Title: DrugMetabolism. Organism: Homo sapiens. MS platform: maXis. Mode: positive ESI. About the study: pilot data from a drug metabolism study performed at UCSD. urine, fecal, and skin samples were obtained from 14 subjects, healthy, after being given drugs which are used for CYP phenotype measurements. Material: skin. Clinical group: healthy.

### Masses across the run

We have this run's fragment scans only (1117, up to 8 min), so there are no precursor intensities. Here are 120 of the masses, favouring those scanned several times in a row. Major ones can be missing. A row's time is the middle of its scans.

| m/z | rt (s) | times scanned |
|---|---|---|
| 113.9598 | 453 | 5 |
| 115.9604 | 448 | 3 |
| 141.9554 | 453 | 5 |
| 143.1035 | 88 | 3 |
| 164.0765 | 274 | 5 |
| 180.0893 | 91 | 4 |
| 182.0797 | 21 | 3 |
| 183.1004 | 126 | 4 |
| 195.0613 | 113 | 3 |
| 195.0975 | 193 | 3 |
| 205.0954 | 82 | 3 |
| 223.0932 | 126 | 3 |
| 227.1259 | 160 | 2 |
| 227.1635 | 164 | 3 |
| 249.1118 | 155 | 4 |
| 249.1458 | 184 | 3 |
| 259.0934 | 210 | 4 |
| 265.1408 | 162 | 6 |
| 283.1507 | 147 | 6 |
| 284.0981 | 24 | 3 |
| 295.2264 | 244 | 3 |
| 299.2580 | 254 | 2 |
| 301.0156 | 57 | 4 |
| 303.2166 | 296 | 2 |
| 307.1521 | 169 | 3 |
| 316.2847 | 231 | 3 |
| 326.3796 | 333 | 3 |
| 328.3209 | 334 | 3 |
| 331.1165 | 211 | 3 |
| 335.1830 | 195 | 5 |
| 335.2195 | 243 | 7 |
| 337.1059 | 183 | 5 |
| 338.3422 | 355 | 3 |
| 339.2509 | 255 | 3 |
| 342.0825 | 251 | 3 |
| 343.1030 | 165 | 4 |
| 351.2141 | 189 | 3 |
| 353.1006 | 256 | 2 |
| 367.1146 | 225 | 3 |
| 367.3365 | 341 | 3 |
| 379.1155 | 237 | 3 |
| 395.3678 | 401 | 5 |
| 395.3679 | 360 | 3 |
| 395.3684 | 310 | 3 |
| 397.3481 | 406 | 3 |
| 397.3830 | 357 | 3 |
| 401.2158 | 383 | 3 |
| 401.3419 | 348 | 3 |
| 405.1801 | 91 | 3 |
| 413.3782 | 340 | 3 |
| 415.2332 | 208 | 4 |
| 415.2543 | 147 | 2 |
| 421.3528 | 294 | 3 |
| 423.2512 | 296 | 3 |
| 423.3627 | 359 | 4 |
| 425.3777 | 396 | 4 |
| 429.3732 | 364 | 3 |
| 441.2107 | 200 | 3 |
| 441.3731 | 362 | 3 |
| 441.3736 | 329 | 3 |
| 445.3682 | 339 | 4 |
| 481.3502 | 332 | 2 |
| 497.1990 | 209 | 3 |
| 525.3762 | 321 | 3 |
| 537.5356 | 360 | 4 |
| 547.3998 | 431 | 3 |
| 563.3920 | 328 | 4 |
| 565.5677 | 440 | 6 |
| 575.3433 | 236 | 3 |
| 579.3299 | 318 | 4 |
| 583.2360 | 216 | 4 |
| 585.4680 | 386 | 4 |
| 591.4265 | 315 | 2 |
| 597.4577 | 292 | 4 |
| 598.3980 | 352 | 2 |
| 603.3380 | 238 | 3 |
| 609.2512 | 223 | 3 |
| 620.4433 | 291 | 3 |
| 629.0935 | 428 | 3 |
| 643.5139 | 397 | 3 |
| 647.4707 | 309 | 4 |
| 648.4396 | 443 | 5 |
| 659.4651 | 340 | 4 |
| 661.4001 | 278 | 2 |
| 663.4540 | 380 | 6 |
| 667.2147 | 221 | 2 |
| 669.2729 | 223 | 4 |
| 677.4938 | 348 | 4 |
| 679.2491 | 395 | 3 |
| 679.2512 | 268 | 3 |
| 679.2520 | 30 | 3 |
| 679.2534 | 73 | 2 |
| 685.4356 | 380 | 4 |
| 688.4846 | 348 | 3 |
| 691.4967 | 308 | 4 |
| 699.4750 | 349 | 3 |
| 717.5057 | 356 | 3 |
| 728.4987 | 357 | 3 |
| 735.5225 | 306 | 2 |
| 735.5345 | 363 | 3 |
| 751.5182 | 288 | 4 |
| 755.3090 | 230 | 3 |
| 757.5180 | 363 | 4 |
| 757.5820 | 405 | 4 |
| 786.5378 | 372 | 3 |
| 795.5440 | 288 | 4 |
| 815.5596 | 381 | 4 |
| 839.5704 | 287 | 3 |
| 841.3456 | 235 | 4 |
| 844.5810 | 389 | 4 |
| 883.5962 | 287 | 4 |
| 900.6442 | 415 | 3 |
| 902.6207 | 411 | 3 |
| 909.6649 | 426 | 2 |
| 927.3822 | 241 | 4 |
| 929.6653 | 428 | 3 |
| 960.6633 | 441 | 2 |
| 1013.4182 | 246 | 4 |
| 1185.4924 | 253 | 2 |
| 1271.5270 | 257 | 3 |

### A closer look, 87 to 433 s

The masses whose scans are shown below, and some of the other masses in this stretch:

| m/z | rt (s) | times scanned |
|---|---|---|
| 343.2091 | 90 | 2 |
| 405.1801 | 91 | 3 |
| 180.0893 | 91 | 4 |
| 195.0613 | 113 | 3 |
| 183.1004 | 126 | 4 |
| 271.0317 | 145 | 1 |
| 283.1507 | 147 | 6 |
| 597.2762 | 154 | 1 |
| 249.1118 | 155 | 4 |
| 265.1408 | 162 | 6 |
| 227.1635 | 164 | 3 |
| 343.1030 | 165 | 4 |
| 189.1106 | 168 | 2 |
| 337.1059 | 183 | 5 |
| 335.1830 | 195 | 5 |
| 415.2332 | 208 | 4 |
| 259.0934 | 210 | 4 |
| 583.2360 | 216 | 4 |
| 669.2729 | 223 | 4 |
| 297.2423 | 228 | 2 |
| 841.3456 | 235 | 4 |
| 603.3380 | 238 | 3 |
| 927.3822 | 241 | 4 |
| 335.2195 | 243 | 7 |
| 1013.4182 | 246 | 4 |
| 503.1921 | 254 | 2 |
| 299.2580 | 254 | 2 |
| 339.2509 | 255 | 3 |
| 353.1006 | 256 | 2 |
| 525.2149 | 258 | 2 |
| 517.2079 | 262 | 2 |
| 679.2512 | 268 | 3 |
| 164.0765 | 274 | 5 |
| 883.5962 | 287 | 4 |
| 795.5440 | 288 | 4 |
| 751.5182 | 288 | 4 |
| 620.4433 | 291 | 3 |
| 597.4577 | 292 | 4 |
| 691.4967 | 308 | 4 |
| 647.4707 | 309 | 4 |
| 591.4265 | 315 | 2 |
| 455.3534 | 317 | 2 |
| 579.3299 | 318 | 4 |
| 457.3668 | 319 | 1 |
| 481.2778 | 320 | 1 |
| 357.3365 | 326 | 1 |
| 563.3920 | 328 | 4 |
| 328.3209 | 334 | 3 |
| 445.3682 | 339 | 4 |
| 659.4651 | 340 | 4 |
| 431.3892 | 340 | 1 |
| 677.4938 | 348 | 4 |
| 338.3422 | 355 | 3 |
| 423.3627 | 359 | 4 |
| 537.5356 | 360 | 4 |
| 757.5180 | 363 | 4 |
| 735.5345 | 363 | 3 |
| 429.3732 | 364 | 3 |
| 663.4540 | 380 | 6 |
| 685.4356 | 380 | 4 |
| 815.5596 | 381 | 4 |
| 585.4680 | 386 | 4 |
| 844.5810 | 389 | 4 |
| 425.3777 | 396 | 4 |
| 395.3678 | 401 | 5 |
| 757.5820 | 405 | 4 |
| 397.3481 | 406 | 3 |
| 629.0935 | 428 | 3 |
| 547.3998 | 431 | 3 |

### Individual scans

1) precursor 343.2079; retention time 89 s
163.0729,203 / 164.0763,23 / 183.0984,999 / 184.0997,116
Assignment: Ion formula C16H32NaO6+; adduct and structure open. Estimated probability 0.97.
Fragment ions:
- m/z 183.0984 C8H16NaO3+ loss of C8H16O3

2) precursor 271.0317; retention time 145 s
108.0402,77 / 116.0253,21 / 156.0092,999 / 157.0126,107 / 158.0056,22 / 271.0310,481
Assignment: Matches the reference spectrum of sulfamethizole. Formula C9H10N4O2S2, ion [M+H]+, structure c1cc(N)ccc1S(=O)(=O)Nc1nnc(C)s1. Belongs to Benzenoids > Benzene and substituted derivatives.

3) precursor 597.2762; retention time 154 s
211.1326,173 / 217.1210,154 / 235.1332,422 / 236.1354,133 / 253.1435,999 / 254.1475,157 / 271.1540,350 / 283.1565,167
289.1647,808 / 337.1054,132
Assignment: Ion C26H45O15+, likely [M+H]+ of C26H44O15; structure open. Estimated probability 0.92.
Fragment ions:
- m/z 211.1326 C12H19O3+
- m/z 217.1210 C14H17O2+
- m/z 235.1332 C14H19O3+
- m/z 253.1435 C14H21O4+
- m/z 271.1540 C14H23O5+
- m/z 289.1647 C14H25O6+

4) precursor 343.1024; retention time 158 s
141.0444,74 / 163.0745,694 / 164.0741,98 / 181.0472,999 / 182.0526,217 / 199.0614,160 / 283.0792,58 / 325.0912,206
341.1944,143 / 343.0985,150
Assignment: Ion formula C15H19O9+; adduct and structure open. Estimated probability 0.99.
Fragment ions:
- m/z 163.0745 C10H11O2+ loss of C5H8O7
- m/z 181.0472 C9H9O4+ loss of C6H10O5
- m/z 199.0614 C9H11O5+ loss of C6H8O4
- m/z 283.0792 C13H15O7+ loss of C2H4O2
- m/z 325.0912 C15H17O8+ loss of H2O
- m/z 343.0985 C15H19O9+ (precursor)

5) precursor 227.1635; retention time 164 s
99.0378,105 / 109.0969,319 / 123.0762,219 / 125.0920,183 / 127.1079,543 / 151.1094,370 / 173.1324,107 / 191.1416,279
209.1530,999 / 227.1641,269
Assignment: Ion C13H23O3+, likely [M+H]+ of C13H22O3; structure open. Estimated probability 0.96.
Fragment ions:
- m/z 151.1094 C10H15O+ loss of C3H8O2
- m/z 173.1324 C13H17+ loss of 3 H2O
- m/z 191.1416 C13H19O+ loss of 2 H2O
- m/z 209.1530 C13H21O2+ loss of H2O
- m/z 227.1641 C13H23O3+ (precursor)

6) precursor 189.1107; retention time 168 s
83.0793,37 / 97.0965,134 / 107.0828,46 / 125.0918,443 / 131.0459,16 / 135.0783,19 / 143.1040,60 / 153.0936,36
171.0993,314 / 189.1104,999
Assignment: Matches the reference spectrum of Azelaic acid. Formula C9H16O4, ion [M+H]+, structure O=C(O)CCCCCCCC(=O)O. Shorthand FA 9:1;O2. Compound class: Fatty Acyls.
Fragment ions:
- m/z 135.0783 C9H11O+ loss of 3 H2O
- m/z 171.0993 C9H15O3+ loss of H2O
- m/z 189.1104 C9H17O4+ (precursor)

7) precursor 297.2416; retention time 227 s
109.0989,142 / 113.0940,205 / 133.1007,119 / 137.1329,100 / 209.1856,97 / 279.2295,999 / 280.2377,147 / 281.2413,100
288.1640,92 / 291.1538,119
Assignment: Ion formula C18H33O3+; adduct and structure open. Estimated probability 0.99.
Fragment ions:
- m/z 113.0940 C7H13O+ loss of C11H20O2
- m/z 133.1007 C10H13+
- m/z 137.1329 C10H17+ loss of C8H16O3
- m/z 279.2295 C18H31O2+ loss of H2O

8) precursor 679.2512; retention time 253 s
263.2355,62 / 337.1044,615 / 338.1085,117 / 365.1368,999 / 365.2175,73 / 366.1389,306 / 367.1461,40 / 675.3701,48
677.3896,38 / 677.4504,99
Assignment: Candidate ion formulas, none certain: C35H39N2O12+, score 0.14.

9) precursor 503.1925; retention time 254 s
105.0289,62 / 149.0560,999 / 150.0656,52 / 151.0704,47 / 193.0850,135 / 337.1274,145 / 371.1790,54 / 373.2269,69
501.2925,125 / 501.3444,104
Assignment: Tentative composition C26H31O10+. A better scan would help confirm this. Some main peaks are unassigned, so the spectrum may be mixed.

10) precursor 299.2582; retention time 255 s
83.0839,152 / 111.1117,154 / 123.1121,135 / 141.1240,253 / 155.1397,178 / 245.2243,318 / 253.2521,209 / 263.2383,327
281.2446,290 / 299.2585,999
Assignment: Ion formula C18H35O3+; adduct and structure open. A better scan would help confirm this.

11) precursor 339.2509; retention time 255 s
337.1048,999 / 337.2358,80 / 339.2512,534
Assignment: Tentative composition C18H36NaO4+. Some main peaks are unassigned, so the spectrum may be mixed.

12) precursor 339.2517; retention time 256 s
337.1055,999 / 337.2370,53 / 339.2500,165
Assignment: Tentative composition C18H36NaO4+. A better scan would help confirm this. Some main peaks are unassigned, so the spectrum may be mixed.

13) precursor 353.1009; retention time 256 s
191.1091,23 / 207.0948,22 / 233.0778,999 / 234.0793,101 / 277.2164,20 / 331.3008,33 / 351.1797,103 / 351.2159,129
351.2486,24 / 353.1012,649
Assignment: Ion C18H18NaO6+, likely [M+Na]+ of C18H18O6; structure open. A better scan would help confirm this. Estimated probability 0.91.
Structure candidates for C18H18O6 [M+Na]+, most likely first:
- 4-(2-hydroxybenzoyl)oxybutyl 2-hydroxybenzoate, O=C(OCCCCOC(=O)c1ccccc1O)c1ccccc1O (in silico) 0.14
- 3-(2-hydroxybenzoyl)oxybutyl 2-hydroxybenzoate, CC(CCOC(=O)c1ccccc1O)OC(=O)c1ccccc1O 0.05
- none of these 0.81

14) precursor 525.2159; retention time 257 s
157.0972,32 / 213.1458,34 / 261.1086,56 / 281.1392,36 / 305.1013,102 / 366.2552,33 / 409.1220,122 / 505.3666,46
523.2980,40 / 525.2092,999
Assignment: Not annotated.

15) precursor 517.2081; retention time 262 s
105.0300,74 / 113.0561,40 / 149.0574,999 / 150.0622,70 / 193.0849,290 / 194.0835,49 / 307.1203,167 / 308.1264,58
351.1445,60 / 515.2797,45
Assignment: Tentative composition C27H33O10+. This ion alone may not settle the call. Estimated probability 0.78.
Fragment ions:
- m/z 149.0574 C9H9O2+
- m/z 193.0849 C11H13O3+
- m/z 351.1445 C18H23O7+ loss of C9H10O3

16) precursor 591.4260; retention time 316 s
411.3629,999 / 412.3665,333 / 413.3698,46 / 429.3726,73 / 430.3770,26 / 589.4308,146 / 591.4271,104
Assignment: Ion C35H59O7+, likely [M+H]+ of C35H58O7; structure open. Estimated probability 0.95.
Structure candidates for C35H58O7 [M+H]+, most likely first:
- CCC(CCC(C)C1CCC2C3C(=O)C=C4CC(OC5OC(CO)C(O)C(O)C5O)CCC4(C)C3CCC12C)C(C)C 0.47
- none of these 0.53
Fragment ions:
- m/z 411.3629 C29H47O+ loss of C6H12O6
- m/z 429.3726 C29H49O2+ loss of C6H10O5
- m/z 591.4271 C35H59O7+ (precursor)

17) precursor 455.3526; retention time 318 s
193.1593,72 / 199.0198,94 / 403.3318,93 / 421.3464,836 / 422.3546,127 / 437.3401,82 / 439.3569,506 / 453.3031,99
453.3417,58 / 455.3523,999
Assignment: Ion formula C30H47O3+; adduct and structure open. A better scan would help confirm this.

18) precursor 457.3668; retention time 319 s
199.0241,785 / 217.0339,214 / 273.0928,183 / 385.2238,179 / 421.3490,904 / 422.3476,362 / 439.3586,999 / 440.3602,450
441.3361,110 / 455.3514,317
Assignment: Ion formula C30H49O3+; adduct and structure open. A better scan would help confirm this. Estimated probability 0.95.
Fragment ions:
- m/z 421.3490 C30H45O+ loss of 2 H2O
- m/z 439.3586 C30H47O2+ loss of H2O
- m/z 441.3361 C29H45O3+ loss of CH4

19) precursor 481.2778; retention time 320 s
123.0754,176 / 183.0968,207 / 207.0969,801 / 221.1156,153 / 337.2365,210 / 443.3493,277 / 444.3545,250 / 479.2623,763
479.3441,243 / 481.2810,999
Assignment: Unassigned.

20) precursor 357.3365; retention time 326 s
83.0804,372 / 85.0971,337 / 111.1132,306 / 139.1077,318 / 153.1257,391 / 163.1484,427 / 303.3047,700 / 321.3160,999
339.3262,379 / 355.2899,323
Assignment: Ion C22H45O3+, likely [M+H]+ of C22H44O3; structure open. Estimated probability 0.96. Class: Fatty Acyls.
Fragment ions:
- m/z 153.1257 C10H17O+
- m/z 163.1484 C12H19+
- m/z 303.3047 C22H39+ loss of 3 H2O
- m/z 321.3160 C22H41O+ loss of 2 H2O
- m/z 339.3262 C22H43O2+ loss of H2O

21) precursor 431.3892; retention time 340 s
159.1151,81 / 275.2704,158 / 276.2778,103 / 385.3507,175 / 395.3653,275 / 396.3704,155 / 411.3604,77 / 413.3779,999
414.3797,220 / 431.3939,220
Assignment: Tentative composition C29H51O2+. Estimated probability 0.85.
Fragment ions:
- m/z 159.1151 C12H15+
- m/z 275.2704 C20H35+ loss of C9H16O2
- m/z 395.3653 C29H47+ loss of 2 H2O
- m/z 413.3779 C29H49O+ loss of H2O

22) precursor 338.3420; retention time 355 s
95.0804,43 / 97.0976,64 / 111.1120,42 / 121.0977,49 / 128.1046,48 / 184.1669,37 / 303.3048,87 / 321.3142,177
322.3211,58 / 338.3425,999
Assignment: Ion C22H44NO+, likely [M+H]+ of C22H43NO; structure open. Estimated probability 0.97. Class: Fatty Acyls.
Fragment ions:
- m/z 184.1669 C11H22NO+ loss of C11H22
- m/z 303.3048 C22H39+ loss of H2O + NH3
- m/z 321.3142 C22H41O+ loss of NH3
- m/z 338.3425 C22H44NO+ (precursor)

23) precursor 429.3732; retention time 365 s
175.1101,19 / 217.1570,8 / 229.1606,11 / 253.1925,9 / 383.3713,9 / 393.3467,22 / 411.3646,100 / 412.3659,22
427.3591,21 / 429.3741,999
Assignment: Ion formula C29H49O2+; adduct and structure open. Estimated probability 0.94.
Fragment ions:
- m/z 175.1101 C12H15O+
- m/z 217.1570 C15H21O+
- m/z 393.3467 C29H45+ loss of 2 H2O
- m/z 411.3646 C29H47O+ loss of H2O
- m/z 429.3741 C29H49O2+ (precursor)

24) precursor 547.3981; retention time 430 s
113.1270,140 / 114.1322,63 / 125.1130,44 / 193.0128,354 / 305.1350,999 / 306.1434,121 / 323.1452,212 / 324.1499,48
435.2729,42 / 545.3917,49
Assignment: Ion C33H55O6+, likely [M+H]+ of C33H54O6; structure open. Estimated probability 0.94. Class: Benzene and substituted derivatives.
Fragment ions:
- m/z 193.0128 C9H5O5+
- m/z 305.1350 C17H21O5+
- m/z 323.1452 C17H23O6+
- m/z 435.2729 C25H39O6+ loss of C8H16

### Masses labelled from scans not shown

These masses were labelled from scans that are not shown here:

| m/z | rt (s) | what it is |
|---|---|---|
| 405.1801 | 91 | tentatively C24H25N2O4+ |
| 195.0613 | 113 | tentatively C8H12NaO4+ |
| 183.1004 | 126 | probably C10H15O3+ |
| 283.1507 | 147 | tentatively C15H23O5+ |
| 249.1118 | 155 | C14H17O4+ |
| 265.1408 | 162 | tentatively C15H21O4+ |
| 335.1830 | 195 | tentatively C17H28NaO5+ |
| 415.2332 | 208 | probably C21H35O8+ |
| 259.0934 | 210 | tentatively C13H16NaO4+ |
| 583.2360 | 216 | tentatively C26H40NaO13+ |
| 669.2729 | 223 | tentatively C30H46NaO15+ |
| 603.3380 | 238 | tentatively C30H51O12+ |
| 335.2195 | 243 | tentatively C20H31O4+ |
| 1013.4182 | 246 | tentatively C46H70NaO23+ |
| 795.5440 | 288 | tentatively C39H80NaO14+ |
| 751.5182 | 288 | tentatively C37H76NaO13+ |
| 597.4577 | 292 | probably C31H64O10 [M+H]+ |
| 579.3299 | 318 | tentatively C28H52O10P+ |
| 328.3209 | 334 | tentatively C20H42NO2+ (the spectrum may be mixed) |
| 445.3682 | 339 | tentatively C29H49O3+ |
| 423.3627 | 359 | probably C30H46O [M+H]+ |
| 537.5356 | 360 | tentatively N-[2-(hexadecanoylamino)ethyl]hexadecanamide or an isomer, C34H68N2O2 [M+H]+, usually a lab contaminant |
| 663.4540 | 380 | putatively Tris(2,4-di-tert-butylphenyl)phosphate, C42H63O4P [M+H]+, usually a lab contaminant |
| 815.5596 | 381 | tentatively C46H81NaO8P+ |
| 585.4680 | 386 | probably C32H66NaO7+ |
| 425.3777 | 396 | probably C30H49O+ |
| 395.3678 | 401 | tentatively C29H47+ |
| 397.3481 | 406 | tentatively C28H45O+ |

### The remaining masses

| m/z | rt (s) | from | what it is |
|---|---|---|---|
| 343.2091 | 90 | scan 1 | C16H32NaO6+ |
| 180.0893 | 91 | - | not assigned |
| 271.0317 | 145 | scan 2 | putatively sulfamethizole, C9H10N4O2S2 [M+H]+, often an added standard |
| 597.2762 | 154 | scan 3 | probably C26H44O15 [M+H]+ |
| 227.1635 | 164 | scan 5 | probably C13H22O3 [M+H]+ |
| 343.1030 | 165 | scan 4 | C15H19O9+ |
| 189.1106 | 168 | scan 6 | putatively Azelaic acid, C9H16O4 [M+H]+ |
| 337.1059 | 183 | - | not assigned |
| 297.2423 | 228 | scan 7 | C18H33O3+ |
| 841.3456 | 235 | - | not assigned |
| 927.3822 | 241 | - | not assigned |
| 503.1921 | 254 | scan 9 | tentatively C26H31O10+ (the spectrum may be mixed) |
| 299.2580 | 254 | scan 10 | probably C18H35O3+ |
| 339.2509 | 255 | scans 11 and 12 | tentatively C18H36NaO4+ (the spectrum may be mixed) |
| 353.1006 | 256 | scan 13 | probably C18H18O6 [M+Na]+ |
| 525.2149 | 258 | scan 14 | not assigned |
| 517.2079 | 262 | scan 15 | tentatively C27H33O10+ |
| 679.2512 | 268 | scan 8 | not assigned |
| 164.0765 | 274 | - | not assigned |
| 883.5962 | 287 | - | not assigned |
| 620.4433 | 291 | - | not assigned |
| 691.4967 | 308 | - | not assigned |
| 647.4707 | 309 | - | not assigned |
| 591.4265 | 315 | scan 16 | probably C35H58O7 [M+H]+ |
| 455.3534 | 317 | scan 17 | probably C30H47O3+ |
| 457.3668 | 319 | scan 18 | probably C30H49O3+ |
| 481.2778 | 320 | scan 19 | not assigned |
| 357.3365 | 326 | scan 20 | probably C22H44O3 [M+H]+ |
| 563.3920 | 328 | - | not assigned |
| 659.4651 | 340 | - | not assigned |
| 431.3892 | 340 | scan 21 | tentatively C29H51O2+ |
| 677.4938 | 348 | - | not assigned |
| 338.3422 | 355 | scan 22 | probably C22H43NO [M+H]+ |
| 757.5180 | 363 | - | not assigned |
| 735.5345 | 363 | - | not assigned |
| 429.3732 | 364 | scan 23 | C29H49O2+ |
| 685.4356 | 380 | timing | probably [M+Na]+ of the molecule that gives 663.4540 (putatively Tris(2,4-di-tert-butylphenyl)phosphate), usually a lab contaminant |
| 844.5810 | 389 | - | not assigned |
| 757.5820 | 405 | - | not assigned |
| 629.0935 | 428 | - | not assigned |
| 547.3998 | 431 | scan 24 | probably C33H54O6 [M+H]+ |

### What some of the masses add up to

- At 380 s, 2 masses probably come from one molecule, putatively Tris(2,4-di-tert-butylphenyl)phosphate (C42H63O4P), usually a lab contaminant: 663.4540 [M+H]+ and 685.4356 [M+Na]+.